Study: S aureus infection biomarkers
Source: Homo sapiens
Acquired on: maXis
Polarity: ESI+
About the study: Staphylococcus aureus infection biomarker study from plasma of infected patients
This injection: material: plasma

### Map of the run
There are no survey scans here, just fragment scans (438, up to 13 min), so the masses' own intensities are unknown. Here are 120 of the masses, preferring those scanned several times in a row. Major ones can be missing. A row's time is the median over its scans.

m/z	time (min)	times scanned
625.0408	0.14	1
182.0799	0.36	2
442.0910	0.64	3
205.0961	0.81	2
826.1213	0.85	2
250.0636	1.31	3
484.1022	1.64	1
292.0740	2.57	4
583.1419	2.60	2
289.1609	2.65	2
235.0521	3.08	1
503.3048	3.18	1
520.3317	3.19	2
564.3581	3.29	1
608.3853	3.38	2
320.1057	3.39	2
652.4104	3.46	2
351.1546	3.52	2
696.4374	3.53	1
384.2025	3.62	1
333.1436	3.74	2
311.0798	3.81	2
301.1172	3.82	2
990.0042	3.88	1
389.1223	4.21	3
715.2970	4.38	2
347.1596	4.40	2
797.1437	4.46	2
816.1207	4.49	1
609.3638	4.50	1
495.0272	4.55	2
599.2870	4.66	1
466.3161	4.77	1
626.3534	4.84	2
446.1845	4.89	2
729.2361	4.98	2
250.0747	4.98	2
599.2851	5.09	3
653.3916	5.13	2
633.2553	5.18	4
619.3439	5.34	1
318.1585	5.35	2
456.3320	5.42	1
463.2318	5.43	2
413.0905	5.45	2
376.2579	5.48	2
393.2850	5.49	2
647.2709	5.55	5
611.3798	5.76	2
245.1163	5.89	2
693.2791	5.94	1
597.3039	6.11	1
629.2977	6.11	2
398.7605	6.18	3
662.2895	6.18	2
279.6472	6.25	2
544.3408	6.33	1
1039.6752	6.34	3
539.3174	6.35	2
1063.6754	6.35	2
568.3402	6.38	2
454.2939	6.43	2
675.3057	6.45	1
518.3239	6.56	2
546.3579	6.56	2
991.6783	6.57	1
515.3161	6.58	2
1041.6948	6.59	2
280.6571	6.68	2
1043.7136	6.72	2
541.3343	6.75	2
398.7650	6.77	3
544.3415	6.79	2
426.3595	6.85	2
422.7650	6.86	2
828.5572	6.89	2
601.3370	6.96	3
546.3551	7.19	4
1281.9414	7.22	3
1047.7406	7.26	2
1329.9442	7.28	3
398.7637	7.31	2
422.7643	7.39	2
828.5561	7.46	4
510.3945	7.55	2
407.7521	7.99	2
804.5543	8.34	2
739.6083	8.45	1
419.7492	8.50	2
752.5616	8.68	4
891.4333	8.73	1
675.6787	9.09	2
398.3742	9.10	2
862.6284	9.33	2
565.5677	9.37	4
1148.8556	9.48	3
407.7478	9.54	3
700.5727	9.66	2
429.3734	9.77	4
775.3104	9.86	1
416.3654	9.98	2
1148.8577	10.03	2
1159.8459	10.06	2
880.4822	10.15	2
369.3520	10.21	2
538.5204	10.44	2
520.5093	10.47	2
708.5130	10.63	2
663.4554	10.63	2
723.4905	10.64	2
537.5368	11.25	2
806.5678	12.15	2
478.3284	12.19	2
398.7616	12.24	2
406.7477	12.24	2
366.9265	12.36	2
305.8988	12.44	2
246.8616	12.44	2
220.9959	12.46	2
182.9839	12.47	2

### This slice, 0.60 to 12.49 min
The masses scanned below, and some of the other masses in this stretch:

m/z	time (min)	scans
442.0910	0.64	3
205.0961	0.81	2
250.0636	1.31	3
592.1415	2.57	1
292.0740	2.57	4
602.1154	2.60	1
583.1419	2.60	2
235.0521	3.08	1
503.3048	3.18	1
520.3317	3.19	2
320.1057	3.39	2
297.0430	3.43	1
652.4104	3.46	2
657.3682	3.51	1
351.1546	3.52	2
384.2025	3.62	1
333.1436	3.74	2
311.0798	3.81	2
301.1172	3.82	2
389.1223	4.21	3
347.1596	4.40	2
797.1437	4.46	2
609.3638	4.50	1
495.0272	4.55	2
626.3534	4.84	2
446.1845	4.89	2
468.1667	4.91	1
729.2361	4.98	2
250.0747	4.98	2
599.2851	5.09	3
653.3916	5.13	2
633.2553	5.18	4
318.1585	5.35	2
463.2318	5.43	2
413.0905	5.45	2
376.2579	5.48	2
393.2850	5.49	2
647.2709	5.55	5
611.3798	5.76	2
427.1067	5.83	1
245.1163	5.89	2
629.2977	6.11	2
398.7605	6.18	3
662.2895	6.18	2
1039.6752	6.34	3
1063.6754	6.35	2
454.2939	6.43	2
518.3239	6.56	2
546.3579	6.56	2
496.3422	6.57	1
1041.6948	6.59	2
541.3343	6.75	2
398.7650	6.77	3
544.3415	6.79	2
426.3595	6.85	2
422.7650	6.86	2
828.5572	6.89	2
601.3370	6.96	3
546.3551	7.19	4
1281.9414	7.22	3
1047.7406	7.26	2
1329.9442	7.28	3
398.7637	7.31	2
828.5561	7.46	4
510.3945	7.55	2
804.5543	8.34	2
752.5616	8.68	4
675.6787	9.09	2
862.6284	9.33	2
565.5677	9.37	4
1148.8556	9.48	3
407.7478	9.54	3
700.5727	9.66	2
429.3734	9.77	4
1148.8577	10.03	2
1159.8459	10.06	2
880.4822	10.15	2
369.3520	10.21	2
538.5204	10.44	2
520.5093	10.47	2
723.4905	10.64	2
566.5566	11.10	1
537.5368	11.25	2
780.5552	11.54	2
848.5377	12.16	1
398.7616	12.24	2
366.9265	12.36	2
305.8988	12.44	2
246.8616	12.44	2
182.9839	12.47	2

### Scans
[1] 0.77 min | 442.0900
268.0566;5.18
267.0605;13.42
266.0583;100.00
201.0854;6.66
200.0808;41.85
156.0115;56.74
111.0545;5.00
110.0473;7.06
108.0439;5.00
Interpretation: Tentatively Nc1ccc(S(=O)(=O)Nc2ccc(OC3OC(C(=O)O)C(O)C(O)C3O)cn2)cc1 or a related isomer (C17H19N3O9S, [M+H]+). (p = 0.69). Likely class: Organooxygen compounds.
Fragment ions:
- 266.0583 C11H12N3O3S+
- 200.0808 C11H10N3O+
- 111.0545 C5H7N2O+
- 108.0439 C6H6NO+

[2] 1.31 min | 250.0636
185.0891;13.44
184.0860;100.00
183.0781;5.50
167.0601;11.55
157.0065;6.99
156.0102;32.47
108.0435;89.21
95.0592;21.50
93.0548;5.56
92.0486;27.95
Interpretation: Neutral formula C11H11N3O2S ([M+H]+); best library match Sulfapyridine, SMILES Nc1ccc(S(=O)(=O)Nc2ccccn2)cc1. (Benzenoids > Benzene and substituted derivatives).
Fragment ions:
- 184.0860 C11H10N3+ loss of H2O2S
- 167.0601 C11H7N2+
- 157.0065 C5H5N2O2S+ (piece *S(=O)(=O)Nc1ccccn1)
- 156.0102 C6H6NO2S+ (piece *S(=O)(=O)c1ccc(N)cc1)
- 108.0435 C6H6NO+
- 95.0592 C5H7N2+ (piece *Nc1ccccn1)
- 92.0486 C6H6N+ (piece *c1ccc(N)cc1)

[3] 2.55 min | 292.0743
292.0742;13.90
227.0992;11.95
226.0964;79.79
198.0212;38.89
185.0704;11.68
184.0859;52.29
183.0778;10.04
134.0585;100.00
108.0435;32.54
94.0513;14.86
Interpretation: The ion is C13H14N3O3S+. (p = 1.00). Likely class: Benzene and substituted derivatives.
Fragment ions:
- 292.0742 C13H14N3O3S+ (precursor)
- 226.0964 C13H12N3O+ loss of H2O2S
- 198.0212 C8H8NO3S+ loss of C5H6N2
- 185.0704 C11H9N2O+
- 184.0859 C11H10N3+
- 134.0585 C8H8NO+
- 108.0435 C6H6NO+

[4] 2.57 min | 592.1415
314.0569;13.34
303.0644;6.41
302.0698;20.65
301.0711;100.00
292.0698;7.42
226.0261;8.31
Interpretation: Ranked ion formulas (unconfirmed): C25H26N3O14+ 0.11. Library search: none.

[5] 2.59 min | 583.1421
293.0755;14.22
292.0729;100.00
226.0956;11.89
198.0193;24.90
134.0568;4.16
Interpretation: The ion is C26H27N6O6S2+.

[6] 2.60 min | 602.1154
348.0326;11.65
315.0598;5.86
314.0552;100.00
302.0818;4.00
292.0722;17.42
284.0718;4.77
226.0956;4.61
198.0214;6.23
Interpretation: Ranked ion formulas (unconfirmed): C27H24NO15+ 0.11. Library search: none.

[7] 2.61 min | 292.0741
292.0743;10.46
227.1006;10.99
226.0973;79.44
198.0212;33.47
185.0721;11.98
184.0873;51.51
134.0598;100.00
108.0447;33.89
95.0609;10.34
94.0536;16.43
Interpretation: The ion is C13H14N3O3S+. (p = 1.00).
Fragment ions:
- 292.0743 C13H14N3O3S+ (precursor)
- 226.0973 C13H12N3O+ loss of H2O2S
- 198.0212 C8H8NO3S+ loss of C5H6N2
- 134.0598 C8H8NO+
- 108.0447 C6H6NO+
- 95.0609 C5H7N2+

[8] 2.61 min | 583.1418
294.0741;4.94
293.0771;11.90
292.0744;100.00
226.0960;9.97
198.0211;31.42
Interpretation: The ion is C26H27N6O6S2+. (p = 1.00). Likely class: Benzene and substituted derivatives.
Fragment ions:
- 198.0211 C8H8NO3S+

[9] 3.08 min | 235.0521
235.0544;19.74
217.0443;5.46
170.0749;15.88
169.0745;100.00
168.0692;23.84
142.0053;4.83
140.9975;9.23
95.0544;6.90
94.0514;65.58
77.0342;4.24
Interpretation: C11H11N2O2S+; most likely C11H10N2O2S as [M+H]+. No structure assigned. (p = 0.73).
Fragment ions:
- 235.0544 C11H11N2O2S+ (precursor)
- 217.0443 C11H9N2OS+ loss of H2O
- 169.0745 C11H9N2+ loss of H2O2S
Ranked candidates for C11H10N2O2S [M+H]+:
- N-pyridin-2-ylbenzenesulfonamide, O=S(=O)(Nc1ccccn1)c1ccccc1, p=0.48
- N-pyridin-3-ylbenzenesulfonamide, O=S(=O)(Nc1cccnc1)c1ccccc1, p=0.11
- none of these, p=0.41

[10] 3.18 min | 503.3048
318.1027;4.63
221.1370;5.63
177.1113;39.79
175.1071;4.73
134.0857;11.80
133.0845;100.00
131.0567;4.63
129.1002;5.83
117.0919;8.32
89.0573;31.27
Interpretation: Likely undecaethylene glycol, OCCOCCOCCOCCOCCOCCOCCOCCOCCOCCOCCO (C22H46O12, [M+H]+). (p = 0.80). Likely class: Organooxygen compounds. This scan alone may not settle the call.
Fragment ions:
- 221.1370 C10H21O5+ (piece *CCOCCOCCOCCOCCO)
- 177.1113 C8H17O4+ (piece *CCOCCOCCOCCO)
- 133.0845 C6H13O3+ (piece *CCOCCOCCO)
- 117.0919 C6H13O2+
Ranked candidates for C22H46O12 [M+H]+:
- undecaethylene glycol, OCCOCCOCCOCCOCCOCCOCCOCCOCCOCCOCCO, p=0.80
- none of these, p=0.20

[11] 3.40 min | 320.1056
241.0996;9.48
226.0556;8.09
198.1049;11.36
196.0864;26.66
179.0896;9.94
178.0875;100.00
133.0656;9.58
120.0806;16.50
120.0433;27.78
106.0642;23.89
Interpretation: Ranked ion formulas (unconfirmed): C15H18N3O3S+ 0.67. If right, neutral C15H17N3O3S, [M+H]+. Under C15H18N3O3S+: assigned product ions: 196.0864 C12H10N3+, 120.0806 C8H10N+, 120.0433 C7H6NO+, 106.0642 C7H8N+. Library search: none.

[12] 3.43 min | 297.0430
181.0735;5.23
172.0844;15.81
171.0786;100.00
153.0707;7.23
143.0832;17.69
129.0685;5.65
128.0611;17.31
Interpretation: Tentatively Desmethylnaproxen-6-O-sulfate, CC(C(=O)O)c1ccc2cc(OS(=O)(=O)O)ccc2c1 (C13H12O6S, [M+H]+). (p = 0.62). Likely class: Naphthalenes.
Fragment ions:
- 171.0786 C12H11O+
- 143.0832 C11H11+
- 129.0685 C10H9+
Ranked candidates for C13H12O6S [M+H]+:
- Desmethylnaproxen-6-O-sulfate, CC(C(=O)O)c1ccc2cc(OS(=O)(=O)O)ccc2c1, p=0.62
- none of these, p=0.38

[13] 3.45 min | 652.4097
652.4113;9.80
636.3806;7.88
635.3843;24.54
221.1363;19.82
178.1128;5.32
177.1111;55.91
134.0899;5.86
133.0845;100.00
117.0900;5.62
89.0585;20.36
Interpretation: Likely HO-PEG14-OH, OCCOCCOCCOCCOCCOCCOCCOCCOCCOCCOCCOCCOCCOCCO (C28H58O15, [M+NH4]+). (p = 0.85). Likely class: Organooxygen compounds.
Fragment ions:
- 652.4113 C28H62NO15+ (precursor)
- 636.3806 C27H58NO15+ loss of CH4
- 635.3843 C28H59O15+ loss of NH3
- 221.1363 C10H21O5+ (piece *CCOCCOCCOCCOCCO)
- 177.1111 C8H17O4+ (piece *CCOCCOCCOCCO)
- 133.0845 C6H13O3+ (piece *CCOCCOCCO)
- 117.0900 C6H13O2+
- 89.0585 C4H9O2+ (piece *CCOCCO)
Ranked candidates for C28H58O15 [M+NH4]+:
- HO-PEG14-OH, OCCOCCOCCOCCOCCOCCOCCOCCOCCOCCOCCOCCOCCOCCO, p=0.85
- none of these, p=0.15

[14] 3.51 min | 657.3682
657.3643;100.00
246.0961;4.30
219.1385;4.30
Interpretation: Comes out with scan 13, and the two masses fit one molecule, C28H58O15, as [M+NH4]+ there and [M+Na]+ here. Likely HO-PEG14-OH, OCCOCCOCCOCCOCCOCCOCCOCCOCCOCCOCCOCCOCCOCCO (C28H58O15, [M+Na]+). This scan alone may not settle the call. (p = 0.72).
Fragment ions:
- 657.3643 C28H58NaO15+ (precursor)
- 219.1385 C14H19O2+
Ranked candidates for C28H58O15 [M+Na]+:
- HO-PEG14-OH, OCCOCCOCCOCCOCCOCCOCCOCCOCCOCCOCCOCCOCCOCCO, p=0.72
- none of these, p=0.28

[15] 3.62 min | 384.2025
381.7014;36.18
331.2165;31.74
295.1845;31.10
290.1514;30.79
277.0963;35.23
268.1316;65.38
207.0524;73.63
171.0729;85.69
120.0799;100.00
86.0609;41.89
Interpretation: Tentative composition C23H27N3NaO+. Another ion of the same compound would help confirm this. (p = 0.66).
Fragment ions:
- 331.2165 C23H27N2+ loss of NNaO
- 120.0799 C8H10N+
- 86.0609 C4H8NO+

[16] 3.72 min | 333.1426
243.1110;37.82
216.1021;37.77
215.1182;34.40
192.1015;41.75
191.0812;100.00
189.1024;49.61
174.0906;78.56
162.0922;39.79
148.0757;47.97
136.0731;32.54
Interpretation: Tentative composition C17H21N2O5+. (p = 0.52).
Fragment ions:
- 243.1110 C14H15N2O2+ loss of C3H6O3
- 216.1021 C13H14NO2+
- 215.1182 C13H15N2O+
- 192.1015 C11H14NO2+
- 191.0812 C10H11N2O2+
- 189.1024 C11H13N2O+
- 174.0906 C11H12NO+
- 162.0922 C10H12NO+
- 148.0757 C9H10NO+

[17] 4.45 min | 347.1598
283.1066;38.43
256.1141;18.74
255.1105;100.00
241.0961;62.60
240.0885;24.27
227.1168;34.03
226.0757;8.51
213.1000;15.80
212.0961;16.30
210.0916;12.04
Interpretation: C18H23N2O5+; most likely C18H22N2O5 as [M+H]+. No structure assigned. (p = 0.92).
Fragment ions:
- 283.1066 C16H15N2O3+
- 255.1105 C15H15N2O2+ loss of C3H8O3
- 241.0961 C14H13N2O2+
- 227.1168 C14H15N2O+
- 213.1000 C13H13N2O+
- 210.0916 C14H12NO+

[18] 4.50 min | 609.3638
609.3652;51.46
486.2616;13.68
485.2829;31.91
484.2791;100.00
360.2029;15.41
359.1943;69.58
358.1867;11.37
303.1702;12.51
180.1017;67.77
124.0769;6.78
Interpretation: Tentative composition C34H49N4O6+. This scan alone may not settle the call. (p = 0.68).
Fragment ions:
- 609.3652 C34H49N4O6+ (precursor)
- 360.2029 C23H26N3O+
- 180.1017 C10H14NO2+
- 124.0769 C7H10NO+
Ranked candidates for C34H48N4O6 [M+H]+:
- CCC1C(=O)NC(C(C)C2=NC(=Cc3[nH]c(CC4NC(=O)C(C)C4CC)c(C)c3CCC(=O)O)C(CCC(=O)O)=C2C)C1C, p=0.10
- none of these, p=0.90

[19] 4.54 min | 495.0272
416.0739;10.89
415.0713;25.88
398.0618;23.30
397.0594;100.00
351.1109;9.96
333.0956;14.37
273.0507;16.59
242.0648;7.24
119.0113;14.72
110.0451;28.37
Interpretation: Neutral losses: SO3 to 415.0713. Ranked ion formulas (unconfirmed): C18H15N4O9S2+ 0.08. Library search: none.

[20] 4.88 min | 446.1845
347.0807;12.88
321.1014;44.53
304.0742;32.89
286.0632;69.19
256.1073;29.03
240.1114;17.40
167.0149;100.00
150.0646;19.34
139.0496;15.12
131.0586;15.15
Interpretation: C21H28N5O4S+; most likely C21H27N5O4S as [M+H]+. No structure assigned. (p = 0.95). Likely class: Benzene and substituted derivatives.
Fragment ions:
- 347.0807 C15H15N4O4S+ loss of C6H13N
- 286.0632 C14H12N3O2S+
- 167.0149 C8H7O2S+
- 150.0646 C7H8N3O+
- 139.0496 C6H7N2O2+
- 131.0586 C8H7N2+

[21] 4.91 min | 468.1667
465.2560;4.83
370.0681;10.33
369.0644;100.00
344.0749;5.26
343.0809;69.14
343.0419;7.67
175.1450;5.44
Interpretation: Appears at about the same time as scan 20, and together they fit one molecule, C21H27N5O4S, as [M+H]+ there and [M+Na]+ here. That would make the ion C21H27N5NaO4S+.

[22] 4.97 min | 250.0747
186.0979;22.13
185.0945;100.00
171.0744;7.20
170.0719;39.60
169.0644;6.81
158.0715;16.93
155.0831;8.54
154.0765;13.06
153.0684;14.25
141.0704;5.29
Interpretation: Ranked ion formulas (unconfirmed): C12H13ClN3O+ 0.47. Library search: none.

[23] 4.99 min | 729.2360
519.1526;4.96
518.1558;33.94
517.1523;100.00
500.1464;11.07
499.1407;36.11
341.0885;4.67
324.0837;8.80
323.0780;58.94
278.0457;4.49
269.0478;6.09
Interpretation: Ranked ion formulas (unconfirmed): C36H41O16+ 0.15; C34H42NaO16+ 0.11. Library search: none.

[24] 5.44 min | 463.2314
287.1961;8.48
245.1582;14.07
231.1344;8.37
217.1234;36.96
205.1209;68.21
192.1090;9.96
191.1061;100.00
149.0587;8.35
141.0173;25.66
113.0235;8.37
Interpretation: The ion is C25H35O8+. (p = 0.98).
Fragment ions:
- 287.1961 C19H27O2+
- 231.1344 C15H19O2+
- 217.1234 C14H17O2+
- 205.1209 C13H17O2+
- 191.1061 C12H15O2+
- 149.0587 C9H9O2+
- 141.0173 C6H5O4+
- 113.0235 C5H5O3+

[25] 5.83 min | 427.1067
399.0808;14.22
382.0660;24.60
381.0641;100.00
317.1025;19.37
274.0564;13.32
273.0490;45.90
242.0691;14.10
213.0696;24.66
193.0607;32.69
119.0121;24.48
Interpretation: Neutral losses: C2H6O to 381.0641. No formula scored well. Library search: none.

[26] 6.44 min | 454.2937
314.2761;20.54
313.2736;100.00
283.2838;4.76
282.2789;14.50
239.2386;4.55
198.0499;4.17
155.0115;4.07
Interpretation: Lipid: LPE 16:0 (C21H44NO7P, [M+H]+). Branching and the place of the chain on the backbone are not determined.
Fragment ions:
- 313.2736 C19H37O3+
- 282.2789 C18H36NO+
- 239.2386 C16H31O+
- 198.0499 C5H13NO5P+

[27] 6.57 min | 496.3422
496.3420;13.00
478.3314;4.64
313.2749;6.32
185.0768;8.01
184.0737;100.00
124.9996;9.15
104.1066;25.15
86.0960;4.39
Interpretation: Fragments are those of a lysophosphatidylcholine. Mass fits LPC 16:0, C24H50NO7P, as [M+H]+.
Fragment ions:
- 496.3420 C24H51NO7P+ (precursor)
- 478.3314 C24H49NO6P+ loss of H2O
- 124.9996 C2H6O4P+
- 104.1066 C5H14NO+
- 86.0960 C5H12N+

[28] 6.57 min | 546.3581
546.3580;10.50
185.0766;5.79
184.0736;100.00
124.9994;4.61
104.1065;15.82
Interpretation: [M+H]+ of LPC 20:3, C28H52NO7P (rule-based lipid annotation).
Fragment ions:
- 546.3580 C28H53NO7P+ (precursor)
- 124.9994 C2H6O4P+
- 104.1065 C5H14NO+

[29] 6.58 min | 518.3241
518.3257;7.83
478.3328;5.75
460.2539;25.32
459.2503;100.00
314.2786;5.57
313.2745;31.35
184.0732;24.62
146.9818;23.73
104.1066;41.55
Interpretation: Elutes with scan 27, and the two masses fit one molecule, C24H50NO7P, as [M+H]+ there and [M+Na]+ here. Level 3: C24H50NO7P | [M+Na]+ | LPC 16:0 or isomer.
Fragment ions:
- 459.2503 C21H41NaO7P+ loss of C3H9N
- 104.1066 C5H14NO+

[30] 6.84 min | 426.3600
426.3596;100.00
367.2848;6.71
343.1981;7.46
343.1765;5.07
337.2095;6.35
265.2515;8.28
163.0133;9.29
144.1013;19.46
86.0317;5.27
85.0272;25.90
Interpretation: acylcarnitine; CAR 18:1; C25H47NO4; [M+H]+. The chain is known only by its carbons and double bonds.
Fragment ions:
- 426.3596 C25H48NO4+ (precursor)
- 367.2848 C22H39O4+ loss of C3H9N
- 265.2515 C18H33O+
- 144.1013 C7H14NO2+
- 85.0272 C4H5O2+

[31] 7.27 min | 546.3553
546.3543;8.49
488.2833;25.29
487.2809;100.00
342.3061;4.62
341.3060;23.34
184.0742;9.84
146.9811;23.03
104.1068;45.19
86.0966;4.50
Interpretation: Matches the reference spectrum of LPC 18:0: C26H54NO7P, ion [M+Na]+. Belongs to lysophosphatidylcholine.
Fragment ions:
- 546.3543 C26H54NNaO7P+ (precursor)
- 487.2809 C23H45NaO7P+ loss of C3H9N
- 146.9811 C2H5NaO4P+
- 104.1068 C5H14NO+
- 86.0966 C5H12N+

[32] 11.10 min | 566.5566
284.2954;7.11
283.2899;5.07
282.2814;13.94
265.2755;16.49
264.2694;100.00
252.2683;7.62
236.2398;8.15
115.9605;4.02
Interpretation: A weak lead: Cer 36:1;O2, C36H71NO3, [M+H]+. (p = 0.66).
Fragment ions:
- 284.2954 C18H38NO+
- 264.2694 C18H34N+
- 252.2683 C17H34N+

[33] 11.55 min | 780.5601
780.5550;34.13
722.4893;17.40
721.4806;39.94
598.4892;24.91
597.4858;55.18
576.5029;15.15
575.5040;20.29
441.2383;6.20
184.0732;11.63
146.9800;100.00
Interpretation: C42H80NNaO8P+; most likely C42H80NO8P as [M+Na]+. No structure assigned. (p = 0.74).
Fragment ions:
- 780.5550 C42H80NNaO8P+ (precursor)
- 721.4806 C39H71NaO8P+ loss of C3H9N
- 146.9800 C2H5NaO4P+

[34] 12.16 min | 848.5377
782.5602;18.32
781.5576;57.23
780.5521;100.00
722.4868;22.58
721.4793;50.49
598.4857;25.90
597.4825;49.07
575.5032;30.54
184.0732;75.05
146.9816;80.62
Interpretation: No formula scored well. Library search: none.

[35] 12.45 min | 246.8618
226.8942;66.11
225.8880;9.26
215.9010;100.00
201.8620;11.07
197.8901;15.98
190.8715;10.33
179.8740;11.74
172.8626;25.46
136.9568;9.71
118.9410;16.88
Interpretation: Reads as inorganic or metal-containing ion. This scan alone may not settle the call. (p = 0.78)

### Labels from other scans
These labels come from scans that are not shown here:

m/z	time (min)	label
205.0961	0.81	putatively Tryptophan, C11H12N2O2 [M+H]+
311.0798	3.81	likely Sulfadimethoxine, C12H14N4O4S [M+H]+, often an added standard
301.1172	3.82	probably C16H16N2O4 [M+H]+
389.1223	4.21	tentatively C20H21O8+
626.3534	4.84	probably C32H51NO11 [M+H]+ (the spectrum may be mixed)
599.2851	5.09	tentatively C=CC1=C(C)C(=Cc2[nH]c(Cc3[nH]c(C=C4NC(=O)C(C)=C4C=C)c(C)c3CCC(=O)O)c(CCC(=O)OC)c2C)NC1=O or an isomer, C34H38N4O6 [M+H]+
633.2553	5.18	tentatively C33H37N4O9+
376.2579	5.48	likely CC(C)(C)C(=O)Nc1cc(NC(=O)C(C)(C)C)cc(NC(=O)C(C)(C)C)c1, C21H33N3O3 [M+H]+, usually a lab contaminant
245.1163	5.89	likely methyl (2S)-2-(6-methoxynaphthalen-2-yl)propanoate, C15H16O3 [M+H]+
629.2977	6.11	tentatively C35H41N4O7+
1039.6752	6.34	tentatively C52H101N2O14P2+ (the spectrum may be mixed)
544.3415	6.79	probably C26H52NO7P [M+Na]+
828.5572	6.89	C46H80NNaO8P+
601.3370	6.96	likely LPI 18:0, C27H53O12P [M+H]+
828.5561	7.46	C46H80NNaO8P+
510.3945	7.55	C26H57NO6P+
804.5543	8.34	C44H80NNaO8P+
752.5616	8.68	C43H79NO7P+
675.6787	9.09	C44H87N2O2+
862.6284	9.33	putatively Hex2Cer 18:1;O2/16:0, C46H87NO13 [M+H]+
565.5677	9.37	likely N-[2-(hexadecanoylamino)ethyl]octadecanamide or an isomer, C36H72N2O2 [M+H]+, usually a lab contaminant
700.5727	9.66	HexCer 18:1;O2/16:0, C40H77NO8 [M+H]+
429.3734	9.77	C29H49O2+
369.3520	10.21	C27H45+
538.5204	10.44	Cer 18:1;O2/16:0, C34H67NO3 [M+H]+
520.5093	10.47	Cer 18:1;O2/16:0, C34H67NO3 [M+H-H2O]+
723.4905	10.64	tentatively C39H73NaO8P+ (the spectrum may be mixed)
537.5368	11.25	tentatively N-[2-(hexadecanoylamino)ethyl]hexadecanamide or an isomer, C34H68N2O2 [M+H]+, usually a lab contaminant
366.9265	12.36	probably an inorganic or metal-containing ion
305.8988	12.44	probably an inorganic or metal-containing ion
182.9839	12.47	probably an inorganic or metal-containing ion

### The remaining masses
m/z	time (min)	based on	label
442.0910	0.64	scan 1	tentatively Nc1ccc(S(=O)(=O)Nc2ccc(OC3OC(C(=O)O)C(O)C(O)C3O)cn2)cc1 or an isomer, C17H19N3O9S [M+H]+
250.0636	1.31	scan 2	putatively Sulfapyridine, C11H11N3O2S [M+H]+, often an added standard
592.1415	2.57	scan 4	not assigned
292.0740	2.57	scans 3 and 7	C13H14N3O3S+
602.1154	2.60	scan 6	not assigned
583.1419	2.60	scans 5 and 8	probably C26H27N6O6S2+
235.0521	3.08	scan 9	probably C11H10N2O2S [M+H]+
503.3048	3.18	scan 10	likely undecaethylene glycol, C22H46O12 [M+H]+, usually a lab contaminant
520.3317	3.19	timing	probably [M+NH4]+ of the molecule that gives 503.3048 (likely undecaethylene glycol), usually a lab contaminant
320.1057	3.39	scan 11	not assigned
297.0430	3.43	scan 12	tentatively Desmethylnaproxen-6-O-sulfate, C13H12O6S [M+H]+
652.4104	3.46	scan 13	likely HO-PEG14-OH, C28H58O15 [M+NH4]+, usually a lab contaminant
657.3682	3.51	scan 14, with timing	probably [M+Na]+ of the molecule that gives 652.4104 (likely HO-PEG14-OH), usually a lab contaminant
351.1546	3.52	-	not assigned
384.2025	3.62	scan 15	tentatively C23H27N3NaO+
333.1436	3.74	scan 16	tentatively C17H21N2O5+
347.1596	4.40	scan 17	probably C18H22N2O5 [M+H]+
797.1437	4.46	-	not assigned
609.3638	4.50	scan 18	tentatively C34H49N4O6+
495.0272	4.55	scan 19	not assigned
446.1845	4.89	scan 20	probably C21H27N5O4S [M+H]+
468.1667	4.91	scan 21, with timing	probably [M+Na]+ of the molecule that gives 446.1845 (C21H27N5O4S)
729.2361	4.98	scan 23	not assigned
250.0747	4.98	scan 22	not assigned
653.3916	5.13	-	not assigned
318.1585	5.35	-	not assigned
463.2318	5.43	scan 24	C25H35O8+
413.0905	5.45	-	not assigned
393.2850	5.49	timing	probably [M+NH4]+ of the molecule that gives 376.2579 (C21H33N3O3), usually a lab contaminant
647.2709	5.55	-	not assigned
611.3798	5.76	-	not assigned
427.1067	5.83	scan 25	not assigned
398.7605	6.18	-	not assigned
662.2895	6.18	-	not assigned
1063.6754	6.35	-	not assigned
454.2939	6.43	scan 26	LPE 16:0, C21H44NO7P [M+H]+
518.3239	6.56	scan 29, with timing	probably [M+Na]+ of the molecule that gives 496.3422 (LPC 16:0)
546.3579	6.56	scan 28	LPC 20:3, C28H52NO7P [M+H]+
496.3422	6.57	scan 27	LPC 16:0, C24H50NO7P [M+H]+
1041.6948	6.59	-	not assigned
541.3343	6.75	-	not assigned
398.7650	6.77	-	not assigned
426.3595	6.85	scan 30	CAR 18:1, C25H47NO4 [M+H]+
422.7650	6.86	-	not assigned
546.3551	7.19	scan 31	putatively LPC 18:0, C26H54NO7P [M+Na]+
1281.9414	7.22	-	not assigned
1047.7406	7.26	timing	probably [2M+H]+ of the molecule that gives 546.3551 (putatively LPC 18:0)
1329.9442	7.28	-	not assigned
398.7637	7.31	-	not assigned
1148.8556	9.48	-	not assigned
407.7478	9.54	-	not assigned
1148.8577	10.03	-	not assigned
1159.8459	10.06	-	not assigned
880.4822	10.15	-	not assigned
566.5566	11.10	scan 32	tentatively Cer 36:1;O2, C36H71NO3 [M+H]+
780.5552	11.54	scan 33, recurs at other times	probably C42H80NO8P [M+Na]+ (perhaps background, or a peak's tail)
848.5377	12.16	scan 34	not assigned
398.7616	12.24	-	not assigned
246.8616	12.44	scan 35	probably an inorganic or metal-containing ion

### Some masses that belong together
- At 3.18 min, 2 masses probably come from one molecule, likely undecaethylene glycol (C22H46O12), usually a lab contaminant: 503.3048 [M+H]+ and 520.3317 [M+NH4]+.
- At 3.46 min, 2 masses probably come from one molecule, likely HO-PEG14-OH (C28H58O15), usually a lab contaminant: 652.4104 [M+NH4]+ and 657.3682 [M+Na]+.
- At 4.89 min, 2 masses probably come from one molecule, C21H27N5O4S: 446.1845 [M+H]+ and 468.1667 [M+Na]+.
- At 5.48 min, 2 masses probably come from one molecule, likely CC(C)(C)C(=O)Nc1cc(NC(=O)C(C)(C)C)cc(NC(=O)C(C)(C)C)c1 (C21H33N3O3), usually a lab contaminant: 376.2579 [M+H]+ and 393.2850 [M+NH4]+.
- At 6.57 min, 2 masses probably come from one molecule, LPC 16:0 (C24H50NO7P): 496.3422 [M+H]+ and 518.3239 [M+Na]+.
- At 7.19 min, 2 masses probably come from one molecule, putatively LPC 18:0 (C26H54NO7P): 546.3551 [M+Na]+ and 1047.7406 [2M+H]+.